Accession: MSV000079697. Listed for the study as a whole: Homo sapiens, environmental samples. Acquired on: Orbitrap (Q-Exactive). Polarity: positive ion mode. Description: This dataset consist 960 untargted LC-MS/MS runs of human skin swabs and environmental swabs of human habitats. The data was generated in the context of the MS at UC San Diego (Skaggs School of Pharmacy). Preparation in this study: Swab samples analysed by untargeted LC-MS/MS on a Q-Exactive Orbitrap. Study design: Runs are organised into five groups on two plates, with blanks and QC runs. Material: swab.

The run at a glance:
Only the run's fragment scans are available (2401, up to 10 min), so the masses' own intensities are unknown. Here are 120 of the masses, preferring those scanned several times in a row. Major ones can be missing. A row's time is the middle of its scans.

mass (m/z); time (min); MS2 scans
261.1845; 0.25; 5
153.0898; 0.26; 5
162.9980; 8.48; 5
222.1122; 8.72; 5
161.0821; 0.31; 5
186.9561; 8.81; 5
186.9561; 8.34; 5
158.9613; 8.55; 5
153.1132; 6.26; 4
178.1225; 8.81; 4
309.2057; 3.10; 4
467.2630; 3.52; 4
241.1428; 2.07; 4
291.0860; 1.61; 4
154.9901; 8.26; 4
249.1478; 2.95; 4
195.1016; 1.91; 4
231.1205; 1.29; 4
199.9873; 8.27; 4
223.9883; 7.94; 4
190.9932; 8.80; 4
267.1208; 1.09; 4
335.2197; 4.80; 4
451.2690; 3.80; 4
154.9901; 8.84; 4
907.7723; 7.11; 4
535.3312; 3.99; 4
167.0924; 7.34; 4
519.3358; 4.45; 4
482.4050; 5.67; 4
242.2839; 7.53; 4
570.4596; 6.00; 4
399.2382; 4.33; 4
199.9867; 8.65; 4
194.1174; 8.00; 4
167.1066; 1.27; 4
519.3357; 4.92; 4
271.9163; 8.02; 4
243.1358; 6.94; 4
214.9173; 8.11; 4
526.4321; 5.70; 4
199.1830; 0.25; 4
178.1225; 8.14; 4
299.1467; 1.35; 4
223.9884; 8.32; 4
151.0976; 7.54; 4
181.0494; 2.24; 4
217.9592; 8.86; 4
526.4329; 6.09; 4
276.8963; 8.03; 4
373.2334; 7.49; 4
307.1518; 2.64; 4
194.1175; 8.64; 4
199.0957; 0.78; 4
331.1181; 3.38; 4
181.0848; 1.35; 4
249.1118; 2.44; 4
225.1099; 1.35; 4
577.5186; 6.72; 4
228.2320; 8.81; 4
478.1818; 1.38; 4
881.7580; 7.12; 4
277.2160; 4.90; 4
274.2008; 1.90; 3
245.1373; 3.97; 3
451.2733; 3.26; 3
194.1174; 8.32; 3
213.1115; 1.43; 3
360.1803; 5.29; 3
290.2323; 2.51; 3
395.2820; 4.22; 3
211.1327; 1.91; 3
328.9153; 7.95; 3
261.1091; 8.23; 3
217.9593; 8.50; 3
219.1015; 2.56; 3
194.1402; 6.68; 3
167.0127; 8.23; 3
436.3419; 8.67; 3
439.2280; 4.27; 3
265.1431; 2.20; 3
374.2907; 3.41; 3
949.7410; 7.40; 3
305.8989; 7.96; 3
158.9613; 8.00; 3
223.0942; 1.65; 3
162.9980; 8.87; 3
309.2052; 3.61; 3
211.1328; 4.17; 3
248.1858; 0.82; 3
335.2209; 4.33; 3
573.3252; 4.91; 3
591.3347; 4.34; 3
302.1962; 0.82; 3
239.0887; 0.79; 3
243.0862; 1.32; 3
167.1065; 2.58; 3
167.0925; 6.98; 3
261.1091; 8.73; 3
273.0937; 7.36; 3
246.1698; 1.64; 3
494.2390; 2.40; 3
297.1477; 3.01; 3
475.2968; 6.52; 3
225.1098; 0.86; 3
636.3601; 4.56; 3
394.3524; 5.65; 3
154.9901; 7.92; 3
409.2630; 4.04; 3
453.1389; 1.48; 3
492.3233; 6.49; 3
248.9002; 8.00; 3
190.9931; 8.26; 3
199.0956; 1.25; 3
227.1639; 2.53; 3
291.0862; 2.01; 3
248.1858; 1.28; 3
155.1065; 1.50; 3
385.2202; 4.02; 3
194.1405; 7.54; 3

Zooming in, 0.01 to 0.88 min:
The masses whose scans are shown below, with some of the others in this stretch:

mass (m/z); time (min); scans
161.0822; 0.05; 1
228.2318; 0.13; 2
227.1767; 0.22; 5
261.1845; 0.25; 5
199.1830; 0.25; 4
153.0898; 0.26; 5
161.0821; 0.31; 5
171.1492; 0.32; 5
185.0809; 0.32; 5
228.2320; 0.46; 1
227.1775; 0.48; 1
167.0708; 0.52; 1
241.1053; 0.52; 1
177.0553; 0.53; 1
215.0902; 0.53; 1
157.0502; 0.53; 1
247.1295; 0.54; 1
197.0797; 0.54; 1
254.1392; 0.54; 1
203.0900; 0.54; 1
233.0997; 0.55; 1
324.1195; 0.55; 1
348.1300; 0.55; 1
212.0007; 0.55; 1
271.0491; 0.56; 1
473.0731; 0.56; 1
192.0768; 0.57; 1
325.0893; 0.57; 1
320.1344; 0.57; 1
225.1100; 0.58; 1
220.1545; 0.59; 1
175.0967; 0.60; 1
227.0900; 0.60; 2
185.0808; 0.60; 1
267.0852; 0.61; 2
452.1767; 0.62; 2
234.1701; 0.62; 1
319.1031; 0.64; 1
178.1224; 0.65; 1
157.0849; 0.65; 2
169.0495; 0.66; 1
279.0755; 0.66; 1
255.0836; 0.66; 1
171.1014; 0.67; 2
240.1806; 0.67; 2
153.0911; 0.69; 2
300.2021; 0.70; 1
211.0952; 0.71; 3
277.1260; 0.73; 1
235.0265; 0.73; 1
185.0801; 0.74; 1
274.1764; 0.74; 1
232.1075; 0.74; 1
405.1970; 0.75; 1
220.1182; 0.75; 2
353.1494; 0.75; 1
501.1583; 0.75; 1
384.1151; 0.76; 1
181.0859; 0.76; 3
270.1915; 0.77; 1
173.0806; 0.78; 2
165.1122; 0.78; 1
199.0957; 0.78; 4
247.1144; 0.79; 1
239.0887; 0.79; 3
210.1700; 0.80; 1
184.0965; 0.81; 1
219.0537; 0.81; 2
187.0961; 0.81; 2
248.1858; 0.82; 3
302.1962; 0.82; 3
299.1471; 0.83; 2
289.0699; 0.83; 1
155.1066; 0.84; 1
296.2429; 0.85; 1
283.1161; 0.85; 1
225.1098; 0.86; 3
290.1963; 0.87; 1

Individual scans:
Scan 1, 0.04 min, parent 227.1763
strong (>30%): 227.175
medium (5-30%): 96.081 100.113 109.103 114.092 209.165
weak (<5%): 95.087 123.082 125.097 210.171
Tentative composition C12H23N2O2+. A better scan would help confirm this.
Peaks:
96.081: C6H10N+ loss of C6H13NO2
100.113: C6H14N+ loss of C6H9NO2
114.092: C6H12NO+ loss of C6H11NO
209.165: C12H21N2O+ loss of H2O
227.175: C12H23N2O2+ precursor

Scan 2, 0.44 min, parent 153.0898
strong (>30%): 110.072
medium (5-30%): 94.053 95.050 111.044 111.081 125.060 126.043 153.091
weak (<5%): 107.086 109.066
C9H13O2+; most likely C9H12O2 as [M+H]+. No structure assigned.

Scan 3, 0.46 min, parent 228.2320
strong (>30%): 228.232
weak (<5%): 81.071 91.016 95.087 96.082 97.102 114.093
Tentative composition C14H30NO+.

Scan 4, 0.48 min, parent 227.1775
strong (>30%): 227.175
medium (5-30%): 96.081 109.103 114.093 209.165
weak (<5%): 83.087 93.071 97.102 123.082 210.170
Low-mass fragments fit 96.081 C6H10N+.

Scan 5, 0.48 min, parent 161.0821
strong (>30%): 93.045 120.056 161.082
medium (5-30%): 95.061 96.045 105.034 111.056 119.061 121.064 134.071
Ion formula C8H9N4+; adduct and structure open.
Peaks:
93.045: C5H5N2+ loss of C3H4N2
95.061: C5H7N2+ loss of C3H2N2
119.061: C7H7N2+ loss of CH2N2
120.056: C6H6N3+ loss of C2H3N
121.064: C6H7N3+•
134.071: C7H8N3+ loss of HCN
161.082: C8H9N4+ precursor

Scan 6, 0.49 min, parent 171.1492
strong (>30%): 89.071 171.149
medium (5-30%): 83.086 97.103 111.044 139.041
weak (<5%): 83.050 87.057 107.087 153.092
C9H19N2O+; most likely C9H18N2O as [M+H]+. No structure assigned.
Structure candidates for C9H18N2O [M+H]+, most likely first:
3-Cyclohexyl-1,1-dimethylurea, CN(C)C(=O)NC1CCCCC1 0.25
1-Cyclohexyl-3-ethylurea, CCNC(=O)NC1CCCCC1 0.05
none of these 0.70
Peaks:
83.086: C6H11+ loss of C3H8N2O
89.071: C3H9N2O+ loss of C6H10
171.149: C9H19N2O+ precursor

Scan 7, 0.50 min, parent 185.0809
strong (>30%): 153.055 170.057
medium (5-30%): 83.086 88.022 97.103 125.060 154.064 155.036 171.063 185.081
C9H13O4+; most likely C9H12O4 as [M+H]+. No structure assigned.
Peaks:
83.086: C6H11+ loss of C3H2O4
125.060: C7H9O2+ loss of C2H4O2
153.055: C8H9O3+ loss of CH4O
154.064: C8H10O3+•
170.057: C8H10O4+•
185.081: C9H13O4+ precursor

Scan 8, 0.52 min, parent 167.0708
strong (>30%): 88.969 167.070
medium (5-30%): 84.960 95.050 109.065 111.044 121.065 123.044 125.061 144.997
C9H11O3+; most likely C9H10O3 as [M+H]+. No structure assigned.

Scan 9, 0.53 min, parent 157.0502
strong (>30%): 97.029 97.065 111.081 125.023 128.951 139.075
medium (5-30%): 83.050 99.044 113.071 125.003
Tentative composition C7H9O4+. The call may need more than this one scan.

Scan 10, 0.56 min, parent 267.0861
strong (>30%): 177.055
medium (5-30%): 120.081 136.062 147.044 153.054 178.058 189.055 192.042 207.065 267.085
Precursor loses C2H4O2 to 207.065. Formula candidates: C13H15O6+ 0.64. The first would be C13H14O6 as [M+H]+. If C13H15O6+: peaks explained: 207.065 C11H11O4+, 189.055 C11H9O3+, 177.055 C10H9O3+, 153.054 C8H9O3+, 147.044 C9H7O2+.

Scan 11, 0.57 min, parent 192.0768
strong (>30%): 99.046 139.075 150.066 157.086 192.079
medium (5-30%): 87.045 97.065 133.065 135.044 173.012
Precursor loses C2H2O to 150.066. Low-mass fragments fit 97.065 C6H9O+, 87.045 C4H7O2+.

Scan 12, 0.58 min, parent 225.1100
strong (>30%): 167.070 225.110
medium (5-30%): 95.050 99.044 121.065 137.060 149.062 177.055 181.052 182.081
Tentative composition C10H18NaO4+.

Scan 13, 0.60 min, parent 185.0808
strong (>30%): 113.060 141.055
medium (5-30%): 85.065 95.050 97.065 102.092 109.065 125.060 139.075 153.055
Ion formula C9H13O4+; adduct and structure open.
Peaks:
85.065: C5H9O+ loss of C4H4O3
95.050: C6H7O+ loss of C3H6O3
97.065: C6H9O+ loss of C3H4O3
109.065: C7H9O+ loss of C2H4O3
113.060: C6H9O2+ loss of C3H4O2
125.060: C7H9O2+ loss of C2H4O2
139.075: C8H11O2+ loss of CH2O2
141.055: C7H9O3+ loss of C2H4O
153.055: C8H9O3+ loss of CH4O

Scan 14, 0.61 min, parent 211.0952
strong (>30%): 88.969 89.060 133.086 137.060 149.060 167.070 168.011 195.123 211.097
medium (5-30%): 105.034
Tentative composition C11H15O4+. A better scan would help confirm this.
Peaks:
89.060: C4H9O2+ loss of C7H6O2
105.034: C7H5O+ loss of C4H10O3
137.060: C8H9O2+ loss of C3H6O2
149.060: C9H9O2+ loss of C2H6O2
167.070: C9H11O3+ loss of C2H4O
211.097: C11H15O4+ precursor

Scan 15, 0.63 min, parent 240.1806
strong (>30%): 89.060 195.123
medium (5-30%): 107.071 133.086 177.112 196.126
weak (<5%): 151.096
[M+NH4]+ of C10H22O5, probably 3,6,9,12-Tetraoxatetradecan-1-ol, CCOCCOCCOCCOCCO.
Structure candidates for C10H22O5 [M+NH4]+, most likely first:
3,6,9,12-Tetraoxatetradecan-1-ol, CCOCCOCCOCCOCCO 0.73
none of these 0.27
Peaks:
89.060: C4H9O2+
107.071: C4H11O3+ (*OCCOCCO)
151.096: C6H15O4+ (*OCCOCCOCCO)
177.112: C8H17O4+
195.123: C8H19O5+ loss of C2H7N

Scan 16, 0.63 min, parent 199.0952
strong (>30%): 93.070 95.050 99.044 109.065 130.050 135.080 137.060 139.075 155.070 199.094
Precursor loses C2H4O2 to 139.075. Low-mass fragments fit 130.050 C5H8NO3+, 109.065 C7H9O+, 99.044 C5H7O2+, 95.050 C6H7O+, 93.070 C7H9+.

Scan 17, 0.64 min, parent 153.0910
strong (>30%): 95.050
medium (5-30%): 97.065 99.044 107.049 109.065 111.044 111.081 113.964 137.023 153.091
C9H13O2+; most likely C9H12O2 as [M+H]+. No structure assigned.
Peaks:
95.050: C6H7O+ loss of C3H6O
97.065: C6H9O+ loss of C3H4O
99.044: C5H7O2+ loss of C4H6
107.049: C7H7O+ loss of C2H6O
109.065: C7H9O+ loss of C2H4O
111.044: C6H7O2+ loss of C3H6
111.081: C7H11O+ loss of C2H2O
153.091: C9H13O2+ precursor

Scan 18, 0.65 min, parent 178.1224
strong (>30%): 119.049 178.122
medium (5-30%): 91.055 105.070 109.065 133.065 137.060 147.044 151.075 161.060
Ion formula C11H16NO+; adduct and structure open.

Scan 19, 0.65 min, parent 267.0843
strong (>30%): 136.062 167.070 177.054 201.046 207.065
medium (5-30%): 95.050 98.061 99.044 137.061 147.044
Tentative composition C13H15O6+.

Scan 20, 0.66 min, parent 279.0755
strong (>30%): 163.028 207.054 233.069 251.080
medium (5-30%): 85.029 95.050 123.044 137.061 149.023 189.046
Low-mass fragments fit 85.029 C4H5O2+.

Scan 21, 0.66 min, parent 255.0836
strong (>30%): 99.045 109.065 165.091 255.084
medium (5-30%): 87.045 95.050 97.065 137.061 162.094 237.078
Ion formula C10H16NaO6+; adduct and structure open. Another ion of the same compound would help confirm this.

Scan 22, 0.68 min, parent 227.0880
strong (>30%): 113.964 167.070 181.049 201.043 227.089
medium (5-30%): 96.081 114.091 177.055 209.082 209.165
Tentative composition C9H16NaO5+. Another ion of the same compound would help confirm this.

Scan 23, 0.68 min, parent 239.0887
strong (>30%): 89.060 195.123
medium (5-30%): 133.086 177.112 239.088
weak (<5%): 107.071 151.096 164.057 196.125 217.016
Ion formula C10H16NaO5+; adduct and structure open. A better scan would help confirm this. Much of the strong signal is not assigned to this ion.

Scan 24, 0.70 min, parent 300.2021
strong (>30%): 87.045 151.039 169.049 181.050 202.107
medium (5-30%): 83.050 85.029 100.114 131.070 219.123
Tentative composition C12H30NO7+. A better scan would help confirm this.

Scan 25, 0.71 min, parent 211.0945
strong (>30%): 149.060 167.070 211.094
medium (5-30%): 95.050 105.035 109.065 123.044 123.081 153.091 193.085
Precursor loses H2O to 193.085.

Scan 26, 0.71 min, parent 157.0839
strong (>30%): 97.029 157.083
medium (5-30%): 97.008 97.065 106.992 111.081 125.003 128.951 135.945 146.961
Tentative composition C6H14NaO3+. The call may need more than this one scan. Much of the strong signal is not assigned to this ion.

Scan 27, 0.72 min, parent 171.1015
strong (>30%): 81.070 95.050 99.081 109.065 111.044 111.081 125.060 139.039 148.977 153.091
C9H15O3+; most likely C9H14O3 as [M+H]+. No structure assigned.
Peaks:
81.070: C6H9+ loss of C3H6O3
95.050: C6H7O+ loss of C3H8O2
99.081: C6H11O+ loss of C3H4O2
109.065: C7H9O+ loss of C2H6O2
111.044: C6H7O2+ loss of C3H8O
111.081: C7H11O+ loss of C2H4O2
125.060: C7H9O2+ loss of C2H6O
153.091: C9H13O2+ loss of H2O

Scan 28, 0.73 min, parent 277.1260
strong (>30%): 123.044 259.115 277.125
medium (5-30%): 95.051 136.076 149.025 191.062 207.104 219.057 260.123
C10H22NaO7+; most likely C10H22O7 as [M+Na]+. No structure assigned. A better scan would help confirm this.
Peaks:
123.044: C7H7O2+
259.115: C10H20NaO6+ loss of H2O
277.125: C10H22NaO7+ precursor

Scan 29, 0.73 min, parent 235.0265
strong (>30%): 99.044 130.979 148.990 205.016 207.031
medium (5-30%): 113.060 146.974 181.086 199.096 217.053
Likely iron adduct ion: FeC7H15O5+. A better scan would help confirm this.

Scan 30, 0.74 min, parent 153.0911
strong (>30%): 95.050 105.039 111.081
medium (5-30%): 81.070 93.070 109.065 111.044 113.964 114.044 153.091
Appears at about the same time as scan 27, and together they fit one molecule, C9H14O3, as [M+H]+ there and [M+H-H2O]+ here. That would make the ion C9H13O2+.
Peaks:
81.070: C6H9+ loss of C3H4O2
93.070: C7H9+ loss of C2H4O2
95.050: C6H7O+ loss of C3H6O
109.065: C7H9O+ loss of C2H4O
111.044: C6H7O2+ loss of C3H6
111.081: C7H11O+ loss of C2H2O
153.091: C9H13O2+ precursor

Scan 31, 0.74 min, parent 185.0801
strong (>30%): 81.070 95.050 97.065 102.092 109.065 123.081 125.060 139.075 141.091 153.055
C9H13O4+; most likely C9H12O4 as [M+H]+. No structure assigned.
Structure candidates for C9H12O4 [M+H]+, most likely first:
Vanylglycol, COc1cc(C(O)CO)ccc1O 0.15
none of these 0.85
Peaks:
81.070: C6H9+ loss of C3H4O4
95.050: C6H7O+ loss of C3H6O3
97.065: C6H9O+ loss of C3H4O3
109.065: C7H9O+ loss of C2H4O3
125.060: C7H9O2+ loss of C2H4O2
139.075: C8H11O2+ loss of CH2O2
141.091: C8H13O2+ loss of CO2
153.055: C8H9O3+ loss of CH4O

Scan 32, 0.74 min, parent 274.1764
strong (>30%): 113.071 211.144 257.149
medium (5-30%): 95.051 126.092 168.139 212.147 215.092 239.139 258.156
C12H24N3O4+; most likely C12H23N3O4 as [M+H]+. No structure assigned. A better scan would help confirm this.
Peaks:
113.071: C5H9N2O+ loss of C7H15NO3
126.092: C7H12NO+ loss of C5H12N2O3
168.139: C10H18NO+ loss of C2H6N2O3
211.144: C11H19N2O2+ loss of CH5NO2
239.139: C12H19N2O3+ loss of H2O + NH3
257.149: C12H21N2O4+ loss of NH3

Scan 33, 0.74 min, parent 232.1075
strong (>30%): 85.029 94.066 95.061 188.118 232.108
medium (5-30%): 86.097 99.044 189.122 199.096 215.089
Tentative composition C12H14N3O2+. The call may need more than this one scan.
Peaks:
85.029: C4H5O2+ loss of C8H9N3
94.066: C6H8N+ loss of C6H6N2O2
95.061: C5H7N2+ loss of C7H7NO2
99.044: C5H7O2+ loss of C7H7N3
188.118: C11H14N3+ loss of CO2
232.108: C12H14N3O2+ precursor

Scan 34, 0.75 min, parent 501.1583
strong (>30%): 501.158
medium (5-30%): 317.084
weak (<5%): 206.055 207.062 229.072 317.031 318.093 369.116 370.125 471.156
[M+Na]+ of C20H30O13; a weak lead is COc1cc(OC)c(OC2OC(COC3OCC(O)(CO)C3O)C(O)C(O)C2O)c(OC)c1 or something close to it.
Peaks:
206.055: C9H11NaO4+•
229.072: C10H13O6+
317.084: C11H18NaO9+ loss of C9H12O4
369.116: C15H22NaO9+ loss of C5H8O4
501.158: C20H30NaO13+ precursor

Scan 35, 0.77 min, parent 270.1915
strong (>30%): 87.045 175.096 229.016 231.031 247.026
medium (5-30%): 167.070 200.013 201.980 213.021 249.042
Tentative composition C11H28NO6+. A better scan would help confirm this. Much of the strong signal is not assigned to this ion.

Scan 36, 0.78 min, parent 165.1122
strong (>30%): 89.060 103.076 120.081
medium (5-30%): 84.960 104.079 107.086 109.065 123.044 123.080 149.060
Low-mass fragments fit 120.081 C8H10N+, 103.076 C5H11O2+, 89.060 C4H9O2+. Possible markers: 120.081 (phenylalanine immonium), 89.060 (polyethylene glycol unit).

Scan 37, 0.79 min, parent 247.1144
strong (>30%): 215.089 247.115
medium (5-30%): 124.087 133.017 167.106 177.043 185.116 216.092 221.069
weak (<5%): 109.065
Tentative composition C9H20NaO6+. A better scan would help confirm this.
Peaks:
109.065: C7H9O+
215.089: C8H16NaO5+ loss of CH4O
247.115: C9H20NaO6+ precursor

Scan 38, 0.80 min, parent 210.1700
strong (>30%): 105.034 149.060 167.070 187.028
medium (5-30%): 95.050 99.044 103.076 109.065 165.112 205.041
Precursor loses C2H7N to 165.112.

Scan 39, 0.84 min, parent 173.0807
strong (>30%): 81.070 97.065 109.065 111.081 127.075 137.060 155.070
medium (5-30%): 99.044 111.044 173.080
Ion formula C8H13O4+; adduct and structure open.
Peaks:
81.070: C6H9+ loss of C2H4O4
97.065: C6H9O+ loss of C2H4O3
99.044: C5H7O2+ loss of C3H6O2
109.065: C7H9O+ loss of CH2O2 + H2O
111.044: C6H7O2+ loss of C2H6O2
111.081: C7H11O+ loss of CH2O3
127.075: C7H11O2+ loss of CH2O2
137.060: C8H9O2+ loss of 2 H2O
155.070: C8H11O3+ loss of H2O
173.080: C8H13O4+ precursor

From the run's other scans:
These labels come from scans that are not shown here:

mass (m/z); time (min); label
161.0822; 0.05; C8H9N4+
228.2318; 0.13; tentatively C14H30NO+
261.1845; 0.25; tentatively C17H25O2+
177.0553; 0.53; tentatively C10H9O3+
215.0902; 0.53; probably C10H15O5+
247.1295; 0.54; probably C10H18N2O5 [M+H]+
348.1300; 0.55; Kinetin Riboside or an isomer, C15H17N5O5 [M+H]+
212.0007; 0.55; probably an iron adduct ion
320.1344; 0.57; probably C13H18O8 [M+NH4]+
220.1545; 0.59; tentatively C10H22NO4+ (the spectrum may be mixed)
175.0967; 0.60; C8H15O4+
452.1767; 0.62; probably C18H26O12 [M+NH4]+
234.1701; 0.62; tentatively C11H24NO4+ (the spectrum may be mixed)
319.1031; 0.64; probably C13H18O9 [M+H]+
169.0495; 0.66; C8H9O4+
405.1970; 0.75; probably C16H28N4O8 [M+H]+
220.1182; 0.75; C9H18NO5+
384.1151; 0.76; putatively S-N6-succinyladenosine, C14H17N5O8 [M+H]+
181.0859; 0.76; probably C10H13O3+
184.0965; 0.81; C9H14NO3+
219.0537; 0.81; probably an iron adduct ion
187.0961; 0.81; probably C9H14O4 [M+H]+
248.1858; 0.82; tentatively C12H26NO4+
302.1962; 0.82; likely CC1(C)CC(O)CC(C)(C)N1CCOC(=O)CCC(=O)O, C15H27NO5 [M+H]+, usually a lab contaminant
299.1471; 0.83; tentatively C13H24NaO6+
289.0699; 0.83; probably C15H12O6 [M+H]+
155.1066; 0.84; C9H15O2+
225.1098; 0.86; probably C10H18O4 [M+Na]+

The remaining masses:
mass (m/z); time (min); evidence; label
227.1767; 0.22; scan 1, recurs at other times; tentatively C12H23N2O2+ (perhaps background, or a peak's tail)
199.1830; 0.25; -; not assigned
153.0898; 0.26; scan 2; probably C9H12O2 [M+H]+
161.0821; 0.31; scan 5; C8H9N4+
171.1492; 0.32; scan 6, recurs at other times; probably C9H18N2O [M+H]+ (perhaps background, or a peak's tail)
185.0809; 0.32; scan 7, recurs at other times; probably C9H12O4 [M+H]+ (perhaps background, or a peak's tail)
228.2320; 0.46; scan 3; tentatively C14H30NO+
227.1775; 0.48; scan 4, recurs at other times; not assigned (perhaps background, or a peak's tail)
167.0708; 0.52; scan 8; probably C9H10O3 [M+H]+
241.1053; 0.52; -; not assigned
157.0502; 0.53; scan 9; tentatively C7H9O4+
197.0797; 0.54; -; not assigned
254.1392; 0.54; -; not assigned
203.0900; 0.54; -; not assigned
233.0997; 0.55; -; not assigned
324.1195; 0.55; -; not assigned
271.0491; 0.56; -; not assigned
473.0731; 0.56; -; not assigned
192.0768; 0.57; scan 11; not assigned
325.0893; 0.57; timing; probably [M+Na]+ of the molecule that gives 320.1344 (C13H18O8)
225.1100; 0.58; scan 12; tentatively C10H18NaO4+
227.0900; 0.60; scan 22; tentatively C9H16NaO5+
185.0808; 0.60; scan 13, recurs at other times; C9H13O4+ (perhaps background, or a peak's tail)
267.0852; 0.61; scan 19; tentatively C13H15O6+
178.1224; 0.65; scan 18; probably C11H16NO+
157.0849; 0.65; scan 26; tentatively C6H14NaO3+ (the spectrum may be mixed)
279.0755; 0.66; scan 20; not assigned
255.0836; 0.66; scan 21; probably C10H16NaO6+
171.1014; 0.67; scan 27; probably C9H14O3 [M+H]+
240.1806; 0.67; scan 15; likely 3,6,9,12-Tetraoxatetradecan-1-ol, C10H22O5 [M+NH4]+, usually a lab contaminant
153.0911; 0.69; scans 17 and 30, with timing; probably [M+H-H2O]+ of the molecule that gives 171.1014 (C9H14O3)
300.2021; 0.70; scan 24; tentatively C12H30NO7+
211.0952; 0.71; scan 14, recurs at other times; tentatively C11H15O4+ (perhaps background, or a peak's tail)
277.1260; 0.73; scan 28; probably C10H22O7 [M+Na]+
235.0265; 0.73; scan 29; probably an iron adduct ion
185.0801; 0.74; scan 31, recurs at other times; probably C9H12O4 [M+H]+ (perhaps background, or a peak's tail)
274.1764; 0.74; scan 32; probably C12H23N3O4 [M+H]+
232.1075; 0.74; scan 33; tentatively C12H14N3O2+
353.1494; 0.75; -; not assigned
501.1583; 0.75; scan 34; tentatively COc1cc(OC)c(OC2OC(COC3OCC(O)(CO)C3O)C(O)C(O)C2O)c(OC)c1 or an isomer, C20H30O13 [M+Na]+
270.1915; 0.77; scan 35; tentatively C11H28NO6+ (the spectrum may be mixed)
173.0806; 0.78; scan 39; C8H13O4+
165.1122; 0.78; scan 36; not assigned
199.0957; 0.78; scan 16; not assigned
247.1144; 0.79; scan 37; tentatively C9H20NaO6+
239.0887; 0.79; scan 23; probably C10H16NaO5+ (the spectrum may be mixed)
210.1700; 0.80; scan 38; not assigned
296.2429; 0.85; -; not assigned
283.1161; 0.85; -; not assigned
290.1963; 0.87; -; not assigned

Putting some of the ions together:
- At 0.57 min, 2 masses probably come from one molecule, C13H18O8: 320.1344 [M+NH4]+ and 325.0893 [M+Na]+.
- At 0.67 min, 2 masses probably come from one molecule, C9H14O3: 171.1014 [M+H]+ and 153.0911 [M+H-H2O]+.